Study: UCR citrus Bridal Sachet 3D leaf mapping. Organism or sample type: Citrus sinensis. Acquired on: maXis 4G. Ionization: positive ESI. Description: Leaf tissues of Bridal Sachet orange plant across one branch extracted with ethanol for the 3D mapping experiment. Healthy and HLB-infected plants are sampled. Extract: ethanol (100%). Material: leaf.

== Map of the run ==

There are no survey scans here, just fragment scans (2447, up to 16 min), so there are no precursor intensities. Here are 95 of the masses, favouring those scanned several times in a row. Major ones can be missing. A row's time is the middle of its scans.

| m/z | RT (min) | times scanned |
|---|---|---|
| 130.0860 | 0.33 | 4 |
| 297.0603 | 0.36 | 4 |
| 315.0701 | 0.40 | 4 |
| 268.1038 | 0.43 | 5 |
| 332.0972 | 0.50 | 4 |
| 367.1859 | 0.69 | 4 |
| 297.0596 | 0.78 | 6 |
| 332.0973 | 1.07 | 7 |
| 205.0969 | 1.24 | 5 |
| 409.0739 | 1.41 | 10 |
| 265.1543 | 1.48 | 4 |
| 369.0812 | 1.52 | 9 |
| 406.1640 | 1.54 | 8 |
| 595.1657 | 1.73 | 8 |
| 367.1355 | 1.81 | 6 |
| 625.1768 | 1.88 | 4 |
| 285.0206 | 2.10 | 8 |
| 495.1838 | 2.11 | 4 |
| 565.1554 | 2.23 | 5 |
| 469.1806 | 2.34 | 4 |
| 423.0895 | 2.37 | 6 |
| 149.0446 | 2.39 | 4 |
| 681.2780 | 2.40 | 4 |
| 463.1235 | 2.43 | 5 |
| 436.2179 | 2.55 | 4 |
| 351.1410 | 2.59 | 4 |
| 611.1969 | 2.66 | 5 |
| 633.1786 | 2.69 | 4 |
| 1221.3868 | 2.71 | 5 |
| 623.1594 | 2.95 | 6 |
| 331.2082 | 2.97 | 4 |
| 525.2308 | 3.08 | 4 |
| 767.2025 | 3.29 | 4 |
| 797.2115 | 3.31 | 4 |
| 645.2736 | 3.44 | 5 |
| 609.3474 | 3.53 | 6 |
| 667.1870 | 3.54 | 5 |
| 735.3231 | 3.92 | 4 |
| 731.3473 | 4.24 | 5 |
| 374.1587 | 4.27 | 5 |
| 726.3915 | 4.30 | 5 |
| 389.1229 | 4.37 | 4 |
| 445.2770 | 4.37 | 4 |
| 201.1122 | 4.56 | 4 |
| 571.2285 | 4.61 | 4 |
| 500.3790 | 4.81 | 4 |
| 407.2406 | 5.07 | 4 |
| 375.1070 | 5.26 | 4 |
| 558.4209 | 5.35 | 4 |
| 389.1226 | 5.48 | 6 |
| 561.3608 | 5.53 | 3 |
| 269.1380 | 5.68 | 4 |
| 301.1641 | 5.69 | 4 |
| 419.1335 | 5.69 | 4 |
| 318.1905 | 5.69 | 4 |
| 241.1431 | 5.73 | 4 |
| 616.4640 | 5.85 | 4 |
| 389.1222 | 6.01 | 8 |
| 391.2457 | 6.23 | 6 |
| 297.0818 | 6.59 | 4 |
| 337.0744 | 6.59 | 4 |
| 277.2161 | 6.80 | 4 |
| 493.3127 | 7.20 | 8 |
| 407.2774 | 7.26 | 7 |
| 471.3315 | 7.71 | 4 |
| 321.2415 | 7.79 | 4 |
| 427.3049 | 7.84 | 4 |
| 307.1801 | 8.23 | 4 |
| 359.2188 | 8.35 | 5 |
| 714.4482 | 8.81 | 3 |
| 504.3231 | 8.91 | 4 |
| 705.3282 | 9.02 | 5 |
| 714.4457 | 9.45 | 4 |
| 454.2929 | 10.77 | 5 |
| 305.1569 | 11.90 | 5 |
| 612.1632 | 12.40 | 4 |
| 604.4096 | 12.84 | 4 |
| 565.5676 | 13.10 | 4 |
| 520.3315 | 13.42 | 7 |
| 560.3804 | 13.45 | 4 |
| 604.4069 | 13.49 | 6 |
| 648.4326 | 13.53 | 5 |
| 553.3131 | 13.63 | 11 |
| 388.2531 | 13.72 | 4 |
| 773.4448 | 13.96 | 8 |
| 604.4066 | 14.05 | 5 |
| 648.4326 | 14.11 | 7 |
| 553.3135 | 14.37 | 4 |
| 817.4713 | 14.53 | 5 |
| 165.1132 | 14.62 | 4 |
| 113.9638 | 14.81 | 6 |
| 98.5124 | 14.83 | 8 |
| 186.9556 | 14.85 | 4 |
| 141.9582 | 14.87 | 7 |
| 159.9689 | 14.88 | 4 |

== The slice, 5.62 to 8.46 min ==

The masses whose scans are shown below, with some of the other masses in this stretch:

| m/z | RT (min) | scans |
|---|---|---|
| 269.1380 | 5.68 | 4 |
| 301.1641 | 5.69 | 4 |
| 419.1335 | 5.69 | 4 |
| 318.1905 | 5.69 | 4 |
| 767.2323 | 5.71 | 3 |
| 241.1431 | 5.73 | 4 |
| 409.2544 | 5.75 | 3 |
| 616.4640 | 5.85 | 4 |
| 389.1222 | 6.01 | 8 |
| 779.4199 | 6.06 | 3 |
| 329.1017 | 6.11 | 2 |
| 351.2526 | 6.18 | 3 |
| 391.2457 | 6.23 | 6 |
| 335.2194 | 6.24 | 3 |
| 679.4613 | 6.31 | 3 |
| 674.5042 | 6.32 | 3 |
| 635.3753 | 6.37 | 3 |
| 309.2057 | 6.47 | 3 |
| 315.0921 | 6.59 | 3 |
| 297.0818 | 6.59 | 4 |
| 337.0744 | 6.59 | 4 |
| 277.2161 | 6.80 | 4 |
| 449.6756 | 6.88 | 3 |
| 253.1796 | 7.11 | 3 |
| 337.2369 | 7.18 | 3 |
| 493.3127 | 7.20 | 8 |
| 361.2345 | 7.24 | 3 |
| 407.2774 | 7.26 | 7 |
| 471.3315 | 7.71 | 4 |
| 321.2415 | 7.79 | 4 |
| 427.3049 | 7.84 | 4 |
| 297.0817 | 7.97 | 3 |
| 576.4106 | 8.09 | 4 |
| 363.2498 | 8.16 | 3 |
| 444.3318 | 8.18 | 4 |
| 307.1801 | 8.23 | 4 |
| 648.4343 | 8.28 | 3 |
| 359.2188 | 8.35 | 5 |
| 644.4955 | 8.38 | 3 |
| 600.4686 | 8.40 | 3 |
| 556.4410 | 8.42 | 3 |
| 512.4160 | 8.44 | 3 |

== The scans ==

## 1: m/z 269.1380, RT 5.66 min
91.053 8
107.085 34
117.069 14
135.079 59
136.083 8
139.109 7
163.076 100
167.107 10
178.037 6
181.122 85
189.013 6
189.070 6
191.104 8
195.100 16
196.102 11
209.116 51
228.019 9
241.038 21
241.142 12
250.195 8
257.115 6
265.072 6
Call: The ion is C14H21O5+. Estimated probability 1.00.
Fragment ions: 91.053: C7H7+; 107.085: C8H11+; 117.069: C9H9+; 135.079: C9H11O+; 163.076: C10H11O2+; 167.107: C10H15O2+; 181.122: C11H17O2+ (C3H4O3 lost); 195.100: C11H15O3+ (C3H6O2 lost); 209.116: C12H17O3+ (C2H4O2 lost); 241.142: C13H21O4+ (CO lost)

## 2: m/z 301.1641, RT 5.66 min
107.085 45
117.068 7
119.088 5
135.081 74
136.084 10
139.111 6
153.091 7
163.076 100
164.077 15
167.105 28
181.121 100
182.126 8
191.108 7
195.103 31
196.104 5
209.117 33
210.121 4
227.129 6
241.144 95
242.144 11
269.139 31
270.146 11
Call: C15H25O6+; most likely C15H24O6 as [M+H]+. No structure assigned. Estimated probability 0.97.
Fragment ions: 107.085: C8H11+; 117.068: C9H9+; 135.081: C9H11O+; 139.111: C9H15O+; 153.091: C9H13O2+; 163.076: C10H11O2+; 167.105: C10H15O2+; 181.121: C11H17O2+; 209.117: C12H17O3+ (C3H8O3 lost); 227.129: C12H19O4+ (C3H6O2 lost); 241.144: C13H21O4+ (C2H4O2 lost); 269.139: C14H21O5+ (CH4O lost)

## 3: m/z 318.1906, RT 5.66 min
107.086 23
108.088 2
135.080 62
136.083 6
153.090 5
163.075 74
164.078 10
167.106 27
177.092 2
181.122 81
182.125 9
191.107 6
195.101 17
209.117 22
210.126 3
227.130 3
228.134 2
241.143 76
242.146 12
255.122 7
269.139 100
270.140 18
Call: Elutes with scan 2, and the two masses fit one molecule, C15H24O6, as [M+H]+ there and [M+NH4]+ here. So this ion is probably C15H28NO6+.
Fragment ions: 107.086: C8H11+; 135.080: C9H11O+; 153.090: C9H13O2+; 163.075: C10H11O2+; 167.106: C10H15O2+; 181.122: C11H17O2+; 191.107: C12H15O2+; 209.117: C12H17O3+; 241.143: C13H21O4+ (C2H7NO2 lost); 255.122: C13H19O5+; 269.139: C14H21O5+

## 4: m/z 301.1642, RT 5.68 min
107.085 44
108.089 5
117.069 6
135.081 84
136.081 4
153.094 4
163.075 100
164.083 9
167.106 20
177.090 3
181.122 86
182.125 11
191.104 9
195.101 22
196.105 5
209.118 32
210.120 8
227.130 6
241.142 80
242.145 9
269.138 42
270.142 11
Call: C15H25O6+; most likely C15H24O6 as [M+H]+. No structure assigned. Estimated probability 0.97.
Fragment ions: 107.085: C8H11+; 117.069: C9H9+; 135.081: C9H11O+; 163.075: C10H11O2+; 167.106: C10H15O2+; 181.122: C11H17O2+; 191.104: C12H15O2+; 195.101: C11H15O3+; 209.118: C12H17O3+ (C3H8O3 lost); 241.142: C13H21O4+ (C2H4O2 lost); 269.138: C14H21O5+ (CH4O lost)

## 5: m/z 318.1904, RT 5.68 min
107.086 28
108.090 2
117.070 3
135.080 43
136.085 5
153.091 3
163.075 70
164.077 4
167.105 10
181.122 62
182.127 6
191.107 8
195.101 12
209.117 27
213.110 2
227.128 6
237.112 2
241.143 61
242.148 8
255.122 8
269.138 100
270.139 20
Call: Elutes with scan 2, and together they fit one molecule, C15H24O6, as [M+H]+ there and [M+NH4]+ here. The ion is then C15H28NO6+.
Fragment ions: 107.086: C8H11+; 135.080: C9H11O+; 163.075: C10H11O2+; 167.105: C10H15O2+; 181.122: C11H17O2+; 191.107: C12H15O2+; 209.117: C12H17O3+; 227.128: C12H19O4+ (C3H9NO2 lost); 241.143: C13H21O4+ (C2H7NO2 lost); 255.122: C13H19O5+; 269.138: C14H21O5+

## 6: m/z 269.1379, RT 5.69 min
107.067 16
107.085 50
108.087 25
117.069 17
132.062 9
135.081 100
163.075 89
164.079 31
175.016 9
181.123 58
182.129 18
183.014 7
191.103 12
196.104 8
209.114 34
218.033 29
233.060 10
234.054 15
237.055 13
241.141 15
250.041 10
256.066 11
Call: The ion is C14H21O5+. Estimated probability 1.00.
Fragment ions: 107.085: C8H11+; 117.069: C9H9+; 135.081: C9H11O+; 163.075: C10H11O2+; 181.123: C11H17O2+ (C3H4O3 lost); 209.114: C12H17O3+ (C2H4O2 lost); 241.141: C13H21O4+ (CO lost)

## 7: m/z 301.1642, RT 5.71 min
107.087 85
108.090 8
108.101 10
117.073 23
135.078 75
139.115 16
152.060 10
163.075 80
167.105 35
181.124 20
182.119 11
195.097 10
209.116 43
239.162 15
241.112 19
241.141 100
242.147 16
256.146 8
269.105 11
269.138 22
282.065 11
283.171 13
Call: C15H25O6+; most likely C15H24O6 as [M+H]+. No structure assigned. Estimated probability 0.92.
Fragment ions: 107.087: C8H11+; 163.075: C10H11O2+; 167.105: C10H15O2+; 209.116: C12H17O3+ (C3H8O3 lost); 239.162: C14H23O3+ (CH2O3 lost); 241.141: C13H21O4+ (C2H4O2 lost); 269.138: C14H21O5+ (CH4O lost)

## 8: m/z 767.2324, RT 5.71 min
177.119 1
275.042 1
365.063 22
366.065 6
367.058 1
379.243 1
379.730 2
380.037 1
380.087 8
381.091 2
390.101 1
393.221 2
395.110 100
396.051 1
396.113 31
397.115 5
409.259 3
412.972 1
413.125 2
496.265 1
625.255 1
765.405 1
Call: The ion is C40H40NaO14+. Estimated probability 1.00.

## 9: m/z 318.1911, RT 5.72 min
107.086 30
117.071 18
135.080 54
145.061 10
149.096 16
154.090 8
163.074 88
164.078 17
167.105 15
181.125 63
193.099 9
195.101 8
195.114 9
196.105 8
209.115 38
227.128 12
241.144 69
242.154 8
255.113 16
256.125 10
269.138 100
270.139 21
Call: Elutes with scan 2, and together they fit one molecule, C15H24O6, as [M+H]+ there and [M+NH4]+ here. That would make the ion C15H28NO6+.
Fragment ions: 107.086: C8H11+; 117.071: C9H9+; 135.080: C9H11O+; 149.096: C10H13O+; 163.074: C10H11O2+; 167.105: C10H15O2+; 209.115: C12H17O3+; 227.128: C12H19O4+ (C3H9NO2 lost); 241.144: C13H21O4+ (C2H7NO2 lost); 269.138: C14H21O5+

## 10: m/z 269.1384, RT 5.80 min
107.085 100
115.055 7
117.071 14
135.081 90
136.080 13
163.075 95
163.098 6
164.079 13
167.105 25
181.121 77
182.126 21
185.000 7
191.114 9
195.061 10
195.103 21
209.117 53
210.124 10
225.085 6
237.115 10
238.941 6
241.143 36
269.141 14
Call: The ion is C14H21O5+. Estimated probability 1.00.
Fragment ions: 107.085: C8H11+; 115.055: C9H7+; 117.071: C9H9+; 135.081: C9H11O+; 163.075: C10H11O2+; 167.105: C10H15O2+; 181.121: C11H17O2+ (C3H4O3 lost); 209.117: C12H17O3+ (C2H4O2 lost); 241.143: C13H21O4+ (CO lost)

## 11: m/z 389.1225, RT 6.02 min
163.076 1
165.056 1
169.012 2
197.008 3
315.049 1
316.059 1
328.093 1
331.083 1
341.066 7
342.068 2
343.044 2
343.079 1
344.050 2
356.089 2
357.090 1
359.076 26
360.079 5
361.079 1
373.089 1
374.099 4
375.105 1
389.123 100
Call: Putatively 5-Demethylnobiletin (C20H20O8, [M+H]+): c1c(-c2cc(=O)c3c(O)c(OC)c(OC)c(OC)c3o2)ccc(OC)c1OC Regioisomers cannot be ruled out by MS2.
Fragment ions: 163.076: C10H11O2+; 169.012: C7H5O5+; 197.008: C8H5O6+; 331.083: C17H15O7+ (C3H6O lost); 341.066: C18H13O7+; 343.079: C18H15O7+ (C2H6O lost); 359.076: C18H15O8+ (C2H6 lost); 373.089: C19H17O8+ (CH4 lost); 389.123: C20H21O8+ (precursor)

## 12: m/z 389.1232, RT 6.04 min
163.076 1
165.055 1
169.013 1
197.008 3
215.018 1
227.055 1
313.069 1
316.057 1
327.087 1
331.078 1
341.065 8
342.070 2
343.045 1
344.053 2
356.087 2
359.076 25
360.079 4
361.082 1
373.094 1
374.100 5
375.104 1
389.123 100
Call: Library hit: 5-Demethylnobiletin; C20H20O8; [M+H]+; COc1ccc(-c2cc(=O)c3c(O)c(OC)c(OC)c(OC)c3o2)cc1OC. Regioisomers cannot be ruled out by MS2.
Fragment ions: 163.076: C10H11O2+; 165.055: C9H9O3+; 169.013: C7H5O5+; 197.008: C8H5O6+; 215.018: C8H7O7+; 227.055: C10H11O6+; 313.069: C17H13O6+ (C3H8O2 lost); 327.087: C18H15O6+ (C2H6O2 lost); 331.078: C17H15O7+ (C3H6O lost); 341.065: C18H13O7+; 359.076: C18H15O8+ (C2H6 lost); 373.094: C19H17O8+ (CH4 lost); 389.123: C20H21O8+ (precursor)

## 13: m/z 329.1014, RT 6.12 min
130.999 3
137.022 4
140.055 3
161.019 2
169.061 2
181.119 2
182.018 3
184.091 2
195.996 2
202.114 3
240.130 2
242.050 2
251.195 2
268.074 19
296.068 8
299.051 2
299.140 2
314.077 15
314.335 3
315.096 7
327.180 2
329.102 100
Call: C18H17O6+; most likely C18H16O6 as [M+H]+. No structure assigned. Estimated probability 0.92.
Chance of each structure for C18H16O6 [M+H]+: COc1cc(-c2cc(=O)c3c(O)c(O)c(OC)cc3o2)ccc1C (0.13); COc1ccc(-c2cc(=O)c3c(OC)c(O)c(OC)cc3o2)cc1 (0.10); Alnustin, COc1cc2oc(-c3ccccc3)c(OC)c(=O)c2c(O)c1OC (0.07); Alnetin, COc1c(OC)c(O)c2c(=O)cc(-c3ccccc3)oc2c1OC (0.04); not listed (0.66)
Fragment ions: 137.022: C7H5O3+; 329.102: C18H17O6+ (precursor)

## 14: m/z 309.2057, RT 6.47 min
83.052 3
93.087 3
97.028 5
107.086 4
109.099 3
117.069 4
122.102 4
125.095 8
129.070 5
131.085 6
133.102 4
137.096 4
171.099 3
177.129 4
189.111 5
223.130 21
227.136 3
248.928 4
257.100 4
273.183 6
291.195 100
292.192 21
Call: Tentative composition C18H29O4+. Estimated probability 0.63.
Fragment ions: 97.028: C5H5O2+; 107.086: C8H11+; 125.095: C8H13O+; 129.070: C10H9+; 131.085: C10H11+; 133.102: C10H13+; 189.111: C9H17O4+; 223.130: C13H19O3+ (C5H10O lost); 273.183: C18H25O2+ (2 H2O lost); 291.195: C18H27O3+ (H2O lost)

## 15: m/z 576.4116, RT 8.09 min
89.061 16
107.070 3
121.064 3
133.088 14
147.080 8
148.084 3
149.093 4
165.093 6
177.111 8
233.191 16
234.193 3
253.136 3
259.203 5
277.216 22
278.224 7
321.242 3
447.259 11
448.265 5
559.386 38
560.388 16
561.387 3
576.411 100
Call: The ion is C30H58NO9+. Estimated probability 1.00. Class: Benzene and substituted derivatives.
Fragment ions: 107.070: C4H11O3+; 121.064: C8H9O+; 147.080: C10H11O+; 177.111: C8H17O4+; 233.191: C16H25O+; 259.203: C18H27O+; 277.216: C18H29O2+; 447.259: C22H39O9+; 559.386: C30H55O9+ (NH3 lost); 576.411: C30H58NO9+ (precursor)

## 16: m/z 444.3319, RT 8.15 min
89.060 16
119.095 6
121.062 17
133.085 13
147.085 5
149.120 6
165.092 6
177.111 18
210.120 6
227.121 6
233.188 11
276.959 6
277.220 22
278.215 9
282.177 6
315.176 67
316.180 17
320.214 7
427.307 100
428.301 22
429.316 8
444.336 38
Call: The ion is C24H46NO6+. Estimated probability 0.97.
Fragment ions: 165.092: C10H13O2+; 233.188: C16H25O+; 315.176: C16H27O6+; 427.307: C24H43O6+ (NH3 lost); 428.301: C23H42NO6+ (CH4 lost); 444.336: C24H46NO6+ (precursor)

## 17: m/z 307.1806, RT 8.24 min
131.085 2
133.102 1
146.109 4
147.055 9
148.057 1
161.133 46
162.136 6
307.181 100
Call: Level 2: Fenazaquin | C20H22N2O | [M+H]+ | c1cc(CCOc2ncnc3ccccc23)ccc1C(C)(C)C No standard was run, so an isomer is possible.
Fragment ions: 131.085: C10H11+; 147.055: C8H7N2O+; 161.133: C12H17+; 307.181: C20H23N2O+ (precursor)

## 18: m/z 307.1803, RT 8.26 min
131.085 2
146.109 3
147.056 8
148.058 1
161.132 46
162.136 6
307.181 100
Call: The ion is C20H23N2O+. Estimated probability 1.00.
Fragment ions: 147.056: C8H7N2O+; 161.132: C12H17+; 307.181: C20H23N2O+ (precursor)

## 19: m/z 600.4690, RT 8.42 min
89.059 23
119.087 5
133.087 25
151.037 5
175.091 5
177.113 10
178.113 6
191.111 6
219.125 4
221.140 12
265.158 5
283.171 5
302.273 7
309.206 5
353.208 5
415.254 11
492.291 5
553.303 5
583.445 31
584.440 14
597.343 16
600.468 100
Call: The ion is C30H66NO10+. Estimated probability 1.00.
Fragment ions: 89.059: C4H9O2+; 151.037: C8H7O3+; 177.113: C8H17O4+; 265.158: C19H21O+; 283.171: C19H23O2+; 309.206: C18H29O4+; 415.254: C18H39O10+; 583.445: C30H63O10+ (NH3 lost); 584.440: C29H62NO10+ (CH4 lost); 600.468: C30H66NO10+ (precursor)

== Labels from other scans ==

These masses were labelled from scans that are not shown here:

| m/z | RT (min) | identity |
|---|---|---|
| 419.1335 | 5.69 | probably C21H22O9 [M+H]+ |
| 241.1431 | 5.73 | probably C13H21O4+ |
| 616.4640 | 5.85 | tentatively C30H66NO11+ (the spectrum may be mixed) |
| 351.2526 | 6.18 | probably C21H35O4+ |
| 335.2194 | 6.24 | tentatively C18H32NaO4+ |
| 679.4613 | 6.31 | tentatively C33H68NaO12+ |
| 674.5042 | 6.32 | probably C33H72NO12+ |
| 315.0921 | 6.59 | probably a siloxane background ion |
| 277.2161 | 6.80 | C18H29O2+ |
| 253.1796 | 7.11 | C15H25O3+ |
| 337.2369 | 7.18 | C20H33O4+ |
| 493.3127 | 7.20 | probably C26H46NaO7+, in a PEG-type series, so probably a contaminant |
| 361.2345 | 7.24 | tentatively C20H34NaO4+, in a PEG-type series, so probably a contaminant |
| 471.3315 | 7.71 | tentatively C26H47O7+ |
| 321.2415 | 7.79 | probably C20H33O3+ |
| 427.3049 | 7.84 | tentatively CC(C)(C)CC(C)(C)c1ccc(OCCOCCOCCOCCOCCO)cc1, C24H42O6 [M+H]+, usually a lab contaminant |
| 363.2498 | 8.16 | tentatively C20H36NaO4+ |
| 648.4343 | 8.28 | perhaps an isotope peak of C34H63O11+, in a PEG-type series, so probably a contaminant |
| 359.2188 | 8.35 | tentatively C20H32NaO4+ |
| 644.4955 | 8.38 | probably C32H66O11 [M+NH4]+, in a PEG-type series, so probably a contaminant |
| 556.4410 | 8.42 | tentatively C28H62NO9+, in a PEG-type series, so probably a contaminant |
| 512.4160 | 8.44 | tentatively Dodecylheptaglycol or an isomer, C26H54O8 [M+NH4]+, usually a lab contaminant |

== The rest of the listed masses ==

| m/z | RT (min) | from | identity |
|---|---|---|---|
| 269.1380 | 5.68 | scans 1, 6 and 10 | C14H21O5+ |
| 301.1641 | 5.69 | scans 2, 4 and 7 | probably C15H24O6 [M+H]+ |
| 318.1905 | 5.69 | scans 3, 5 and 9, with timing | probably [M+NH4]+ of the molecule that gives 301.1641 (C15H24O6) |
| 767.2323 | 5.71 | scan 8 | C40H40NaO14+ |
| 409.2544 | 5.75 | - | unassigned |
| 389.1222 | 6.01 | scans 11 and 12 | putatively 5-Demethylnobiletin, C20H20O8 [M+H]+ |
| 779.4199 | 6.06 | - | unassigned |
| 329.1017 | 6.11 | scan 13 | probably C18H16O6 [M+H]+ |
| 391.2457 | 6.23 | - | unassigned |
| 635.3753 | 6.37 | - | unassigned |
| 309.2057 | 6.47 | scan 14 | tentatively C18H29O4+ |
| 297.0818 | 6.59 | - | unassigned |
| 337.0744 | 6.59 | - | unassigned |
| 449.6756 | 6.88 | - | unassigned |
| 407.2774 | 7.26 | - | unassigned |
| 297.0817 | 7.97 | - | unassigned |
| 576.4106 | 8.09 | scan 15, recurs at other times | C30H58NO9+ (perhaps background, or a peak's tail) |
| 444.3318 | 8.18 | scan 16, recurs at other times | C24H46NO6+ (perhaps background, or a peak's tail) |
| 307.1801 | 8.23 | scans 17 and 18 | putatively Fenazaquin, C20H22N2O [M+H]+ |
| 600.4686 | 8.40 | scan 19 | C30H66NO10+, in a PEG-type series, so probably a contaminant |

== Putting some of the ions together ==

- At 5.69 min, 2 masses probably come from one molecule, C15H24O6: 301.1641 [M+H]+ and 318.1905 [M+NH4]+.